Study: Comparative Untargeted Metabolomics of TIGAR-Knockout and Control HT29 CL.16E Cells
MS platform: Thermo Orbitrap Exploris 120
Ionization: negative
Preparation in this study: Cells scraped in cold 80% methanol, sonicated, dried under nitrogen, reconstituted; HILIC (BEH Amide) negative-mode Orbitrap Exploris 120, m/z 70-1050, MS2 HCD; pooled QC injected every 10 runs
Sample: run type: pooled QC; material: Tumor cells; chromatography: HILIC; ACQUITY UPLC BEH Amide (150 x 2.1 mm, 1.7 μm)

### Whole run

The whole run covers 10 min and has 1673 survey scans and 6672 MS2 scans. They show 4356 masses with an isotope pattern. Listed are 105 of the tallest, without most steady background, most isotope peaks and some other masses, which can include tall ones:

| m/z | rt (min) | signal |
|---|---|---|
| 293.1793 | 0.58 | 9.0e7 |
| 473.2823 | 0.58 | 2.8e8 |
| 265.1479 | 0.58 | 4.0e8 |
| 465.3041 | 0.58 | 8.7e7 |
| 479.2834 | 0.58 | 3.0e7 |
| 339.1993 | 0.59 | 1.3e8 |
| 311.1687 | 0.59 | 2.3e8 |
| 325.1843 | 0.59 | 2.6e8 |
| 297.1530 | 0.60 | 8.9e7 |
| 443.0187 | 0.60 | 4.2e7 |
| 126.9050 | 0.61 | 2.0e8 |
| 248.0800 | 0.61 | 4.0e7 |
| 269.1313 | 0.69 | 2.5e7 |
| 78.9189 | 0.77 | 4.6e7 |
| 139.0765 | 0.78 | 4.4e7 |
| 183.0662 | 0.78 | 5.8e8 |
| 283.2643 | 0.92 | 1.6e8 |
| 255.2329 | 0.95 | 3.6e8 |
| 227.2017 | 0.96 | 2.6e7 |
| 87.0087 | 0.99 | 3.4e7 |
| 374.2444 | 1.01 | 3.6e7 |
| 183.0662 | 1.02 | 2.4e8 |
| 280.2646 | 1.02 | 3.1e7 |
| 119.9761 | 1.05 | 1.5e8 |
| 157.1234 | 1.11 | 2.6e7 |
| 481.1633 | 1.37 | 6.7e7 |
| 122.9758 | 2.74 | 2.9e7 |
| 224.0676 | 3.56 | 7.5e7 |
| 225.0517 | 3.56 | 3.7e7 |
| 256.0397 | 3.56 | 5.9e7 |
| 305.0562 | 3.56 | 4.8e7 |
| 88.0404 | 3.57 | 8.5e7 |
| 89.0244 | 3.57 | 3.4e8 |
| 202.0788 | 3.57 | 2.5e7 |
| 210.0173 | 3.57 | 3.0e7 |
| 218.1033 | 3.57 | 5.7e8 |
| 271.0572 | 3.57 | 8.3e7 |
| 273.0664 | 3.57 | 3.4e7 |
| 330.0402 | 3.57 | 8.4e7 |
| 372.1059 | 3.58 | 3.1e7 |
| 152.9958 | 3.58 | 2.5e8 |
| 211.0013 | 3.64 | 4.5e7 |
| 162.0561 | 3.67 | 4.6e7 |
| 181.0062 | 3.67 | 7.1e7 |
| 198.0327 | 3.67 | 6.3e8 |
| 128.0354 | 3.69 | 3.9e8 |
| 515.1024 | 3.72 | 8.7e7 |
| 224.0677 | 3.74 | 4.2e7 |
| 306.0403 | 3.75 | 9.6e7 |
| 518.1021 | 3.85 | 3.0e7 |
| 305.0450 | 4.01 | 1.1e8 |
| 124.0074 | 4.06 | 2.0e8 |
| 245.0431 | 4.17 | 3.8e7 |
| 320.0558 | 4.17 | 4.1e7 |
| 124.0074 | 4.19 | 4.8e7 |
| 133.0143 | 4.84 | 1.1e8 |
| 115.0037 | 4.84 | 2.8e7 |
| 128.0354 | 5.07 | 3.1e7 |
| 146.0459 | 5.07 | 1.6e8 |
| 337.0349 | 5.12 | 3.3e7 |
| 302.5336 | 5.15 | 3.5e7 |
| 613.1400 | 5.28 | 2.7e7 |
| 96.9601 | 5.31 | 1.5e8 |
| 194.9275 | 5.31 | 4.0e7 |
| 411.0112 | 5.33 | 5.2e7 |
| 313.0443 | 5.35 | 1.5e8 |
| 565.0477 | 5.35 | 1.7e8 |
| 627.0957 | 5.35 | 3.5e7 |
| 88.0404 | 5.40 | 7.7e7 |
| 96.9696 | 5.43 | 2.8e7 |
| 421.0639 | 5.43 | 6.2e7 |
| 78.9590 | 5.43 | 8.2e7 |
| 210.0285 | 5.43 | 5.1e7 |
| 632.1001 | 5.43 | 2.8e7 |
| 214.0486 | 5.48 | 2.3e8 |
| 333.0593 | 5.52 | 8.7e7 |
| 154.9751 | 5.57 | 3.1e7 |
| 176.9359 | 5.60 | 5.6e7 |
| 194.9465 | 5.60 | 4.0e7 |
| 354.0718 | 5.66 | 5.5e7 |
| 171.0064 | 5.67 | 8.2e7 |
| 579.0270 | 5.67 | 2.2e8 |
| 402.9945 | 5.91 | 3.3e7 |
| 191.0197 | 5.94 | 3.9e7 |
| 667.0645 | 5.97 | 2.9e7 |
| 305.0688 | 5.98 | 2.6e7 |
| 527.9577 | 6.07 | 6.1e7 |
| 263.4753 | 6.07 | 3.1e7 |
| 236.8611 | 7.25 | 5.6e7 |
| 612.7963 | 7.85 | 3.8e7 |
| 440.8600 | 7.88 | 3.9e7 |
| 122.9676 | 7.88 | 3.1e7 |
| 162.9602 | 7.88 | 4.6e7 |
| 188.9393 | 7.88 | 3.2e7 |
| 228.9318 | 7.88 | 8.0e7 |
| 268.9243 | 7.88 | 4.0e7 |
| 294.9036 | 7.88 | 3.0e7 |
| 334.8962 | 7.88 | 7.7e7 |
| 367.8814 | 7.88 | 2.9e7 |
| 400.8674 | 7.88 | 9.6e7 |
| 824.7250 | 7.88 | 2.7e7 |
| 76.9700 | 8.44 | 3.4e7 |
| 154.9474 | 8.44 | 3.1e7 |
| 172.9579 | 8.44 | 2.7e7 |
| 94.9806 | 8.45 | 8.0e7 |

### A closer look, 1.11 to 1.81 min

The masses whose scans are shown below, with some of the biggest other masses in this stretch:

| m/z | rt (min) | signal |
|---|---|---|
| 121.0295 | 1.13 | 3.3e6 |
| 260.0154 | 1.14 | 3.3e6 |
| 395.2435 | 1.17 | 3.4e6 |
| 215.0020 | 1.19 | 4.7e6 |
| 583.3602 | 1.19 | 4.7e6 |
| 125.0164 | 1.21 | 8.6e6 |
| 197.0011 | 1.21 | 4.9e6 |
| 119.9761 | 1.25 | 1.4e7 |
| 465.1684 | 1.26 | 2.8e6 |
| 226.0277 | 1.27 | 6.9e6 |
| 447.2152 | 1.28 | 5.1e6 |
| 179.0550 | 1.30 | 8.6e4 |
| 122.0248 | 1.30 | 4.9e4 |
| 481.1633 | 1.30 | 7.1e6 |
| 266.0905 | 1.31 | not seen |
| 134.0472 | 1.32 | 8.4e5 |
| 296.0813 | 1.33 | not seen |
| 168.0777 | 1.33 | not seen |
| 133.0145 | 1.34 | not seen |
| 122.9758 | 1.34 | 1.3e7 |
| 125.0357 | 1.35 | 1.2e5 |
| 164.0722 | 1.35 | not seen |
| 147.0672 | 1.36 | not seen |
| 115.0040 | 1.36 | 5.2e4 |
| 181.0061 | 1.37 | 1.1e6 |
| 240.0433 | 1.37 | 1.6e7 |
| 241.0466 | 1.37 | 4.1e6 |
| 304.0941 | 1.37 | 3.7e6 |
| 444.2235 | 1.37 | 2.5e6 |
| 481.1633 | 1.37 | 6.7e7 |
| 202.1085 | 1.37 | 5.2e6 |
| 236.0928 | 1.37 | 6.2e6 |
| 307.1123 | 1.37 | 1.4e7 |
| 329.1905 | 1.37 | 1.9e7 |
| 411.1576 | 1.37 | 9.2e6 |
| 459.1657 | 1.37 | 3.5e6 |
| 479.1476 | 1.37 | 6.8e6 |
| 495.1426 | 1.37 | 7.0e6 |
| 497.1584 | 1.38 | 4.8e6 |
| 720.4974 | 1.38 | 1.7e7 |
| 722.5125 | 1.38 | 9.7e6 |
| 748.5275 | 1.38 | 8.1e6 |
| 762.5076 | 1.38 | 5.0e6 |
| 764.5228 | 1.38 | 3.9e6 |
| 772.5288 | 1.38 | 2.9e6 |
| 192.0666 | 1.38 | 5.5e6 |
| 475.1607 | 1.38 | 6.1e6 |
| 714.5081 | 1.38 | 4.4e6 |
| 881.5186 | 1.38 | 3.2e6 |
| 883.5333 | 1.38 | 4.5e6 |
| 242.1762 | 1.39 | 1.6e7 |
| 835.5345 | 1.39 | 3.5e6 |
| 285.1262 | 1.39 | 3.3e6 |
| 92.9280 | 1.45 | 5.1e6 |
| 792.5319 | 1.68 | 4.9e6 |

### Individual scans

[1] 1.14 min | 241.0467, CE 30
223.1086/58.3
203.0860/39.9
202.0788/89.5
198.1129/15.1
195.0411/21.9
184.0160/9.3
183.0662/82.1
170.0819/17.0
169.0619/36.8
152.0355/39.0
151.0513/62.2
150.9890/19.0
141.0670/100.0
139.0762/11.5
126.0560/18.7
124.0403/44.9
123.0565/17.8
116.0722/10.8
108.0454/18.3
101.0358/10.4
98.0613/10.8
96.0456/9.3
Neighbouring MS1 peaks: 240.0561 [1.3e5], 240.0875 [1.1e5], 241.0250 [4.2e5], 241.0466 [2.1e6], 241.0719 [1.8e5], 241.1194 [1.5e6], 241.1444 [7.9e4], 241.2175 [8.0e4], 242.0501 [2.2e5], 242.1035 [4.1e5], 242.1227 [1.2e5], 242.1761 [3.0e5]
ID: Ion formula C9H9N2O6-; adduct and structure open. A better scan would help confirm this. The spectrum may be mixed.
Fragment ions:
- 195.0411 = C8H7N2O4- (loss of CH2O2)
- 169.0619 = C7H9N2O3- (loss of C2O3)
- 152.0355 = C7H6NO3- (loss of C2H3NO3)
- 151.0513 = C7H7N2O2- (loss of C2H2O4)
- 141.0670 = C6H9N2O2- (loss of C3O4)
- 126.0560 = C6H8NO2-
- 124.0403 = C6H6NO2-
- 123.0565 = C6H7N2O-
- 108.0454 = C6H6NO-
- 101.0358 = C3H5N2O2-
- 96.0456 = C5H6NO-

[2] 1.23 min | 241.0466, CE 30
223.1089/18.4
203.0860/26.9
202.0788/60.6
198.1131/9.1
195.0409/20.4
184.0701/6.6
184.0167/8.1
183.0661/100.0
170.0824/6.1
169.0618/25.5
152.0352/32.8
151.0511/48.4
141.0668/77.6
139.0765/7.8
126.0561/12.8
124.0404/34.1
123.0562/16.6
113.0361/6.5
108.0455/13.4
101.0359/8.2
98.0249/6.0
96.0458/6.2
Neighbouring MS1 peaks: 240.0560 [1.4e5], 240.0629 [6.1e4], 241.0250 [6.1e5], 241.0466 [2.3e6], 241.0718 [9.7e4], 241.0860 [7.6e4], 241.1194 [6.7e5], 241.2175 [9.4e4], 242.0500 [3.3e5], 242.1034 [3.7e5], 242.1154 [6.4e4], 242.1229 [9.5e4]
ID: Ion formula C9H9N2O6-; adduct and structure open.
Fragment ions:
- 195.0409 = C8H7N2O4- (loss of CH2O2)
- 169.0618 = C7H9N2O3- (loss of C2O3)
- 152.0352 = C7H6NO3- (loss of C2H3NO3)
- 151.0511 = C7H7N2O2- (loss of C2H2O4)
- 141.0668 = C6H9N2O2- (loss of C3O4)
- 126.0561 = C6H8NO2-
- 124.0404 = C6H6NO2-
- 123.0562 = C6H7N2O-
- 113.0361 = C4H5N2O2-
- 108.0455 = C6H6NO-
- 101.0359 = C3H5N2O2-
- 98.0249 = C4H4NO2-
- 96.0458 = C5H6NO-

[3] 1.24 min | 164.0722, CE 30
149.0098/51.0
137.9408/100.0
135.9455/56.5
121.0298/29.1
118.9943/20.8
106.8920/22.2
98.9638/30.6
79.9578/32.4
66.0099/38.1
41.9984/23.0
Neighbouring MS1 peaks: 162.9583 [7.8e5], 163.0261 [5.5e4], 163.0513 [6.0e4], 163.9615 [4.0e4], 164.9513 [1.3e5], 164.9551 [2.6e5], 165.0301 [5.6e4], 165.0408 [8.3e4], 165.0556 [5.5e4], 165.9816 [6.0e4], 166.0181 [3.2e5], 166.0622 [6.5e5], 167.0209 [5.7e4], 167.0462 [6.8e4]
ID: Tentative composition C9H10NO2-. A better scan would help confirm this. Much of the strong signal is not assigned to this ion.

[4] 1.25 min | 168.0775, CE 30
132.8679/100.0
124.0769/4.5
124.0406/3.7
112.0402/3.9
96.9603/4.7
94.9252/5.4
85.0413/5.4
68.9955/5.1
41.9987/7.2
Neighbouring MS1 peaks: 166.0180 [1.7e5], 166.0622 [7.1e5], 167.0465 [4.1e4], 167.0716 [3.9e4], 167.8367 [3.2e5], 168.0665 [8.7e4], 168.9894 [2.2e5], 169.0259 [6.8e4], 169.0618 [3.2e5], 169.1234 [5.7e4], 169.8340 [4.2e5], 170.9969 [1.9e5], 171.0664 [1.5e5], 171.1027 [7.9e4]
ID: C7H10N3O2-; most likely C7H11N3O2 as [M-H]-. No structure assigned. Much of the strong signal is not assigned to this ion.

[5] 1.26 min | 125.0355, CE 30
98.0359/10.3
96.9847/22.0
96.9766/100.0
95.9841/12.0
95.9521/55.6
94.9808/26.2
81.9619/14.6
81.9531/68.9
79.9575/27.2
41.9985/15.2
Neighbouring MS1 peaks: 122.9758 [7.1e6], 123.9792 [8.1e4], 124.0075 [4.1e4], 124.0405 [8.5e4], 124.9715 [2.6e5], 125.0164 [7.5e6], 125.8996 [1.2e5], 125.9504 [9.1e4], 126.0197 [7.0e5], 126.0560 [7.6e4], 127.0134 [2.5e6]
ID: Tentative composition C5H5N2O2-. The spectrum may be mixed.

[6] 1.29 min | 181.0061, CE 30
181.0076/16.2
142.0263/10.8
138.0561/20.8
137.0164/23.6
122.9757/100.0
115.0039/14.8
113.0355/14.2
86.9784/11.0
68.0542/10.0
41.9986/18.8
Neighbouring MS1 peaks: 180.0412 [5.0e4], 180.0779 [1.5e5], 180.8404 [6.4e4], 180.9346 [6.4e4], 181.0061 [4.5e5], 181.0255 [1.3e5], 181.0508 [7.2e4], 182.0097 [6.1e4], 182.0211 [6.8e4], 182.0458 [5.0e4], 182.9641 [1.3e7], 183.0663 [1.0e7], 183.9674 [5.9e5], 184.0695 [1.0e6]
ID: Tentative composition C9H6ClO2-. Much of the strong signal is not assigned to this ion.

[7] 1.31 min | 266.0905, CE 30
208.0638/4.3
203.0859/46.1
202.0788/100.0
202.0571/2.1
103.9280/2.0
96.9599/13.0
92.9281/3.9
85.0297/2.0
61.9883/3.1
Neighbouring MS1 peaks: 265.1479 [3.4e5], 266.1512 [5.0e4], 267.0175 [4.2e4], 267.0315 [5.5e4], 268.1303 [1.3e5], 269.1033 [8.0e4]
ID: Tentative composition C10H12N5O4-. Much of the strong signal is not assigned to this ion.

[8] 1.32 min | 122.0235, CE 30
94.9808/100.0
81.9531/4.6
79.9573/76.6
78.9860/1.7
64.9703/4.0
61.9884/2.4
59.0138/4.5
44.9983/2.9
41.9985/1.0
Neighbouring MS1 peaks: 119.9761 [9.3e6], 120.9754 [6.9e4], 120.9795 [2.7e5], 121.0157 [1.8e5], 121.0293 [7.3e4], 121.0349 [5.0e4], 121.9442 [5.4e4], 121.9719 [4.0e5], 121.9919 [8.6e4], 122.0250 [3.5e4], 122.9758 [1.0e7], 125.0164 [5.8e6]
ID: Reads as inorganic or metal-containing ion. The spectrum may be mixed.

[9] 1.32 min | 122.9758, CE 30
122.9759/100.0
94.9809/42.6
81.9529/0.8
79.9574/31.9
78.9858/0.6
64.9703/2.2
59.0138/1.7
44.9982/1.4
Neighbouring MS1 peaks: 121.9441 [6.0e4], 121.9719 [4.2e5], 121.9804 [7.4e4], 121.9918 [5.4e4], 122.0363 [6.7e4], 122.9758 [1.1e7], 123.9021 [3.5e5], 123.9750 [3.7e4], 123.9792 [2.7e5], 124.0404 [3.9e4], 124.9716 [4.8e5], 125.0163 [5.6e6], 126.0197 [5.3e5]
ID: C2H3O4S-; most likely C2H4O4S as [M-H]-. No structure assigned.
Fragment ions:
- 122.9759 = C2H3O4S- (precursor)
- 94.9809 = CH3O3S- (loss of CO)
- 64.9703 = HO2S- (loss of C2H2O2)
Structure candidates for C2H4O4S [M-H]-, most likely first:
- Sulfoacetaldehyde, O=CCS(=O)(=O)O (48%)
- oxirane-2-sulfonic acid, O=S(=O)(O)C1CO1 (4%)
- other (48%)

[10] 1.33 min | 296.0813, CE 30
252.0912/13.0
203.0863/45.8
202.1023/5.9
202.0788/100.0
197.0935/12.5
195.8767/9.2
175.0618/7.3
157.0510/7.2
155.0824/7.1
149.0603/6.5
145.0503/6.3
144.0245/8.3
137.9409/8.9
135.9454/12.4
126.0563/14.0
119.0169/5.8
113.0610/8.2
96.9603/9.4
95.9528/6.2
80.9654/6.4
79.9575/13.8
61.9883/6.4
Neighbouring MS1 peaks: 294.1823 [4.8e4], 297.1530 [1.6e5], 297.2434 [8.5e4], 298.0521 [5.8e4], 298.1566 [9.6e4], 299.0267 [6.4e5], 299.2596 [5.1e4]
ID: Mass differences fit CO2 to 252.0912. By mass alone: 157.0510 C7H9O4-, 155.0824 C7H11N2O2-, 145.0503 C6H9O4-, 126.0563 C6H8NO2-, 113.0610 C6H9O2-.

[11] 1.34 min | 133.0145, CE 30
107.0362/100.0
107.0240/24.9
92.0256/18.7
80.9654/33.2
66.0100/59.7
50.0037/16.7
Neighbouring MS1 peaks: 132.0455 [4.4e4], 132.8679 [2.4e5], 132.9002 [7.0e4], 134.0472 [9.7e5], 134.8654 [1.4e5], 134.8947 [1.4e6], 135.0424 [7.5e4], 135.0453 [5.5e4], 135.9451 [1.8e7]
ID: Tentative composition C5HN4O-.

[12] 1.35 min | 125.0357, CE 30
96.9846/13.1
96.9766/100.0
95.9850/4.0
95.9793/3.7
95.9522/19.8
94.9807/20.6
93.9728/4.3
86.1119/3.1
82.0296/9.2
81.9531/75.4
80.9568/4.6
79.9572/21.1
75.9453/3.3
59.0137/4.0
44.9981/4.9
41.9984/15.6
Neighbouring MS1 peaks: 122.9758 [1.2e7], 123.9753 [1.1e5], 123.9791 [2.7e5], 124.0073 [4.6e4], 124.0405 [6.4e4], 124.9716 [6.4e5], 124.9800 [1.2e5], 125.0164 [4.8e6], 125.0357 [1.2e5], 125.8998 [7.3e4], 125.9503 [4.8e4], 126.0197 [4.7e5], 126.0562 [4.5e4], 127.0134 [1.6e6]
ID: Tentative composition C5H5N2O2-. The spectrum may be mixed.

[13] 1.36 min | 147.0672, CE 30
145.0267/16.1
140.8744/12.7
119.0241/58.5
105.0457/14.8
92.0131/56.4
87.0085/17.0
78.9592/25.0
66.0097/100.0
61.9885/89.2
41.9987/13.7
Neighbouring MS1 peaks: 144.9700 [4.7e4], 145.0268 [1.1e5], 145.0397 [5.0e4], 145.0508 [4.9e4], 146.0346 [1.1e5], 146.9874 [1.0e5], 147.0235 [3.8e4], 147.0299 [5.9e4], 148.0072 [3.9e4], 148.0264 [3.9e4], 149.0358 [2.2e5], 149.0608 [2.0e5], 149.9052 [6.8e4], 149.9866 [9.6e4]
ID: By mass alone: 105.0457 C6H5N2-, 87.0085 C3H3O3-.

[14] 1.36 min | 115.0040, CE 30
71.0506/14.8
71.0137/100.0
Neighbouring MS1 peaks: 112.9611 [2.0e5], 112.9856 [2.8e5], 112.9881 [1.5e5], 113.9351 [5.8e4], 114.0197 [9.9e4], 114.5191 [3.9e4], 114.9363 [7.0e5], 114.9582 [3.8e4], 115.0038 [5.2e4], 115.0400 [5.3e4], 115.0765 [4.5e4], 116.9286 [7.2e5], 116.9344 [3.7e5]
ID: Ion formula C4H3O4-; adduct and structure open.
Fragment ions:
- 71.0137 = C3H3O2- (loss of CO2)

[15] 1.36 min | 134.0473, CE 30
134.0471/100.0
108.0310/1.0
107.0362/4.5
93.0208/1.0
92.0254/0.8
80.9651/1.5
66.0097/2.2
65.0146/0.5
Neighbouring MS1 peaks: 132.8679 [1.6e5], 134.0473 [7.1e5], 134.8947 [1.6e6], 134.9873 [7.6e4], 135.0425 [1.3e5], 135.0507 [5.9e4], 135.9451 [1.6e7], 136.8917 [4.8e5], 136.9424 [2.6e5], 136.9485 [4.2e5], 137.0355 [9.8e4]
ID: Ion formula C5H4N5-; adduct and structure open.
Fragment ions:
- 134.0471 = C5H4N5- (precursor)
- 107.0362 = C4H3N4- (loss of HCN)
- 92.0254 = C4H2N3- (loss of CH2N2)
- 65.0146 = C3HN2- (loss of C2H3N3)

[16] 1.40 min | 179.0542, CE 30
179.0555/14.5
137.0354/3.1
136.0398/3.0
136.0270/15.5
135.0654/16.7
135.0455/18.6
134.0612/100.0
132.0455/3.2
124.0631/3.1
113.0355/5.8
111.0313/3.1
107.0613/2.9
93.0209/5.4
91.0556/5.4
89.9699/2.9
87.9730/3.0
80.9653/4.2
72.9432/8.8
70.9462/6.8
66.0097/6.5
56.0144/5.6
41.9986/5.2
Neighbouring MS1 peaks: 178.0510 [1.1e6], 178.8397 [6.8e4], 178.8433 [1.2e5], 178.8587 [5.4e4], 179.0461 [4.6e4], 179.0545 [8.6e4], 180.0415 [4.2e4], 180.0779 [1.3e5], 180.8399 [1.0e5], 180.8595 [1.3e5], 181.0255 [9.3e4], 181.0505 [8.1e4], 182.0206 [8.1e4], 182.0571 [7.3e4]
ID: By mass alone: 113.0355 C4H5N2O2-, 91.0556 C7H7-, 56.0144 C2H2NO-. The spectrum may be mixed.

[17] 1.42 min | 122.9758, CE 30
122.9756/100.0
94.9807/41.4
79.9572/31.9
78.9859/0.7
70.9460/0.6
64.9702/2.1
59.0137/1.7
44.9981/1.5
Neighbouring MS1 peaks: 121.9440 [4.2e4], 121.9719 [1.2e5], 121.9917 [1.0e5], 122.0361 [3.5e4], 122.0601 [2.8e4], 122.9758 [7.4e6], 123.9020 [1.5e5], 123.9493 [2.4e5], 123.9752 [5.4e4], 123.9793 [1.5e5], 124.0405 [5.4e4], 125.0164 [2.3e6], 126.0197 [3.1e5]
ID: C2H3O4S-; most likely C2H4O4S as [M-H]-. No structure assigned.
Fragment ions:
- 122.9756 = C2H3O4S- (precursor)
- 94.9807 = CH3O3S- (loss of CO)
- 64.9702 = HO2S- (loss of C2H2O2)
- 59.0137 = C2H3O2- (loss of O2S)
Structure candidates for C2H4O4S [M-H]-, most likely first:
- Sulfoacetaldehyde, O=CCS(=O)(=O)O (48%)
- oxirane-2-sulfonic acid, O=S(=O)(O)C1CO1 (4%)
- other (48%)

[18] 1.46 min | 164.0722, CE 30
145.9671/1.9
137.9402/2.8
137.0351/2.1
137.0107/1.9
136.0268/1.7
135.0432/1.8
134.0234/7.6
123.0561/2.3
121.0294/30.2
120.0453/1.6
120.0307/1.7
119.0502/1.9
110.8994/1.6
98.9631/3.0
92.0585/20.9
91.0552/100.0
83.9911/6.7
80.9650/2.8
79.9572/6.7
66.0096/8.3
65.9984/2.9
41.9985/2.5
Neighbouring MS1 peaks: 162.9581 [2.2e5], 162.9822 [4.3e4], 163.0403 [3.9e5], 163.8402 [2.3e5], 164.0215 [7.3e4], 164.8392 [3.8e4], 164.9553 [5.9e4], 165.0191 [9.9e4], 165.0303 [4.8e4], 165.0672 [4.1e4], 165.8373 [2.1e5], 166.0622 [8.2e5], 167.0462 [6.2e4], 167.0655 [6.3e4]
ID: C9H10NO2-; most likely C9H11NO2 as [M-H]-. No structure assigned.
Fragment ions:
- 121.0294 = C7H5O2- (loss of C2H5N)
- 91.0552 = C7H7- (loss of C2H3NO2)
Structure candidates for C9H11NO2 [M-H]-, most likely first:
- Phenylalanine, NC(Cc1ccccc1)C(=O)O (12%)
- other (88%)

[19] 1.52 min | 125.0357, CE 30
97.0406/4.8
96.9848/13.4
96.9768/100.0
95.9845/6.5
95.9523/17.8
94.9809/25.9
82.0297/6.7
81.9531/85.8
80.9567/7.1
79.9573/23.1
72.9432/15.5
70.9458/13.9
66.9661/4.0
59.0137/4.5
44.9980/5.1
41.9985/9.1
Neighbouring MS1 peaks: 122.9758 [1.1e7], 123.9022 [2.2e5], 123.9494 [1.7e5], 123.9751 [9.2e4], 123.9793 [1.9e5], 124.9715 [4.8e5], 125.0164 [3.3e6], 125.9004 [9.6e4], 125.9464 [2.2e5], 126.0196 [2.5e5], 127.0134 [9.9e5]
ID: Tentative composition C5H5N2O2-. The spectrum may be mixed.

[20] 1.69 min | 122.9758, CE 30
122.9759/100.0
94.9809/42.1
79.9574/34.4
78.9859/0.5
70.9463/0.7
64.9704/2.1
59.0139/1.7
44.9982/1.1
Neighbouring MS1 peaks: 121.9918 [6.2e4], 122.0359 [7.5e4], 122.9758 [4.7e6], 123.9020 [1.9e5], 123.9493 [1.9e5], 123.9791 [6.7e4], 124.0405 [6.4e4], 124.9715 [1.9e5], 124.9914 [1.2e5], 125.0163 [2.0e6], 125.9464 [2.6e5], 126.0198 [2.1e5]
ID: C2H3O4S-; most likely C2H4O4S as [M-H]-. No structure assigned.
Fragment ions:
- 122.9759 = C2H3O4S- (precursor)
- 94.9809 = CH3O3S- (loss of CO)
- 64.9704 = HO2S- (loss of C2H2O2)
- 59.0139 = C2H3O2- (loss of O2S)
Structure candidates for C2H4O4S [M-H]-, most likely first:
- Sulfoacetaldehyde, O=CCS(=O)(=O)O (48%)
- oxirane-2-sulfonic acid, O=S(=O)(O)C1CO1 (4%)
- other (48%)

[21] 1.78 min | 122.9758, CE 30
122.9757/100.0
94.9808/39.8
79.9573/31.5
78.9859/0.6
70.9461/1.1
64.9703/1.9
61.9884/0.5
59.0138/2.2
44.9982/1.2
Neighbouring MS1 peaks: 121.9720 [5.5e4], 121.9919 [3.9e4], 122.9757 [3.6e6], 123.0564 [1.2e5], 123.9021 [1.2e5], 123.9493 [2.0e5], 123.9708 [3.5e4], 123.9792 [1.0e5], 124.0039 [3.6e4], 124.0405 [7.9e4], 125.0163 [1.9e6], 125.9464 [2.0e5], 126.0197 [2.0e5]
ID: C2H3O4S-; most likely C2H4O4S as [M-H]-. No structure assigned. Likely class: Organic sulfonic acids and derivatives.
Fragment ions:
- 122.9757 = C2H3O4S- (precursor)
- 94.9808 = CH3O3S- (loss of CO)
- 64.9703 = HO2S- (loss of C2H2O2)
- 59.0138 = C2H3O2- (loss of O2S)
Structure candidates for C2H4O4S [M-H]-, most likely first:
- Sulfoacetaldehyde, O=CCS(=O)(=O)O (48%)
- oxirane-2-sulfonic acid, O=S(=O)(O)C1CO1 (4%)
- other (48%)

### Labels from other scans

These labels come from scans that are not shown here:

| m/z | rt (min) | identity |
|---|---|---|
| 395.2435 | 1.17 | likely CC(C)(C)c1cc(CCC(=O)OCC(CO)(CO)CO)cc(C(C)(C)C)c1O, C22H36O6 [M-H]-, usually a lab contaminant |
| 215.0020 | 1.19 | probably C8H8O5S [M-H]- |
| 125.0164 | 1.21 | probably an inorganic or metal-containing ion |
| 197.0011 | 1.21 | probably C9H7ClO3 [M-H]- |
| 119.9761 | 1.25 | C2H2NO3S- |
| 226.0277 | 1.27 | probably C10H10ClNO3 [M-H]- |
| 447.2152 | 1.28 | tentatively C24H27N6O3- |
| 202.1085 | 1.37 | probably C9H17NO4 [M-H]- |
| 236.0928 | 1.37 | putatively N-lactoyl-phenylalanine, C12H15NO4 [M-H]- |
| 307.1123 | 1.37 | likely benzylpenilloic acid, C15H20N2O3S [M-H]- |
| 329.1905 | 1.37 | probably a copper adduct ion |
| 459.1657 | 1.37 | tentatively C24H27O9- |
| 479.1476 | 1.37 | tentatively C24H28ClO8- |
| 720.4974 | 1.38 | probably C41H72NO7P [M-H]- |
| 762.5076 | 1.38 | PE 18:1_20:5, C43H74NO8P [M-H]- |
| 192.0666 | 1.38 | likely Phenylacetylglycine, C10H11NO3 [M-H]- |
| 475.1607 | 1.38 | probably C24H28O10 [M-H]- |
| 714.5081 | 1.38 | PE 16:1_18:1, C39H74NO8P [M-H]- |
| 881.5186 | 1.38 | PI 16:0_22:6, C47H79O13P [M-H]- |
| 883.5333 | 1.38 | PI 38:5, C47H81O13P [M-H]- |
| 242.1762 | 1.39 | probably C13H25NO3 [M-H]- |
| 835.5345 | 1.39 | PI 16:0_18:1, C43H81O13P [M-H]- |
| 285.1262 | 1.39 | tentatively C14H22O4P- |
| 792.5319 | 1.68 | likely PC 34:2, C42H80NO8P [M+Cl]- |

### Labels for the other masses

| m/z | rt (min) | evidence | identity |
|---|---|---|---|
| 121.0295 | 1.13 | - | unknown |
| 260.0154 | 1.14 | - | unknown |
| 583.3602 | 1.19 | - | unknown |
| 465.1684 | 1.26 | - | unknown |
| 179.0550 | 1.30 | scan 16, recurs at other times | unknown (perhaps background, or a peak's tail) |
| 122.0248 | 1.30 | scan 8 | probably an inorganic or metal-containing ion |
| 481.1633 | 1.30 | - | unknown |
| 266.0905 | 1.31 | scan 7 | tentatively C10H12N5O4- (the spectrum may be mixed) (not in the survey scan, so doubtful) |
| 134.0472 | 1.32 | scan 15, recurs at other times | C5H4N5- (perhaps background, or a peak's tail) |
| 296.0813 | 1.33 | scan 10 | unknown |
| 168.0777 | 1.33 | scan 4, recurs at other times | probably C7H11N3O2 [M-H]- (the spectrum may be mixed) (not in the survey scan, so doubtful) (perhaps background, or a peak's tail) |
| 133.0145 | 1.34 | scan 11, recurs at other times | tentatively C5HN4O- (not in the survey scan, so doubtful) (perhaps background, or a peak's tail) |
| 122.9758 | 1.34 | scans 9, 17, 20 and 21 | probably C2H4O4S [M-H]- |
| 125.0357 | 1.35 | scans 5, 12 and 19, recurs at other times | tentatively C5H5N2O2- (the spectrum may be mixed) (perhaps background, or a peak's tail) |
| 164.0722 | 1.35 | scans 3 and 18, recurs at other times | probably C9H11NO2 [M-H]- (not in the survey scan, so doubtful) (perhaps background, or a peak's tail) |
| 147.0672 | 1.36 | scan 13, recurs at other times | unknown (perhaps background, or a peak's tail) |
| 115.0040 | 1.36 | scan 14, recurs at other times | C4H3O4- (perhaps background, or a peak's tail) |
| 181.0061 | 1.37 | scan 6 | tentatively C9H6ClO2- (the spectrum may be mixed) |
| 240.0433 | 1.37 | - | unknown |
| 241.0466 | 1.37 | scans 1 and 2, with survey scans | probably an isotope peak of 240.0433, and not the ion that its scan alone suggests |
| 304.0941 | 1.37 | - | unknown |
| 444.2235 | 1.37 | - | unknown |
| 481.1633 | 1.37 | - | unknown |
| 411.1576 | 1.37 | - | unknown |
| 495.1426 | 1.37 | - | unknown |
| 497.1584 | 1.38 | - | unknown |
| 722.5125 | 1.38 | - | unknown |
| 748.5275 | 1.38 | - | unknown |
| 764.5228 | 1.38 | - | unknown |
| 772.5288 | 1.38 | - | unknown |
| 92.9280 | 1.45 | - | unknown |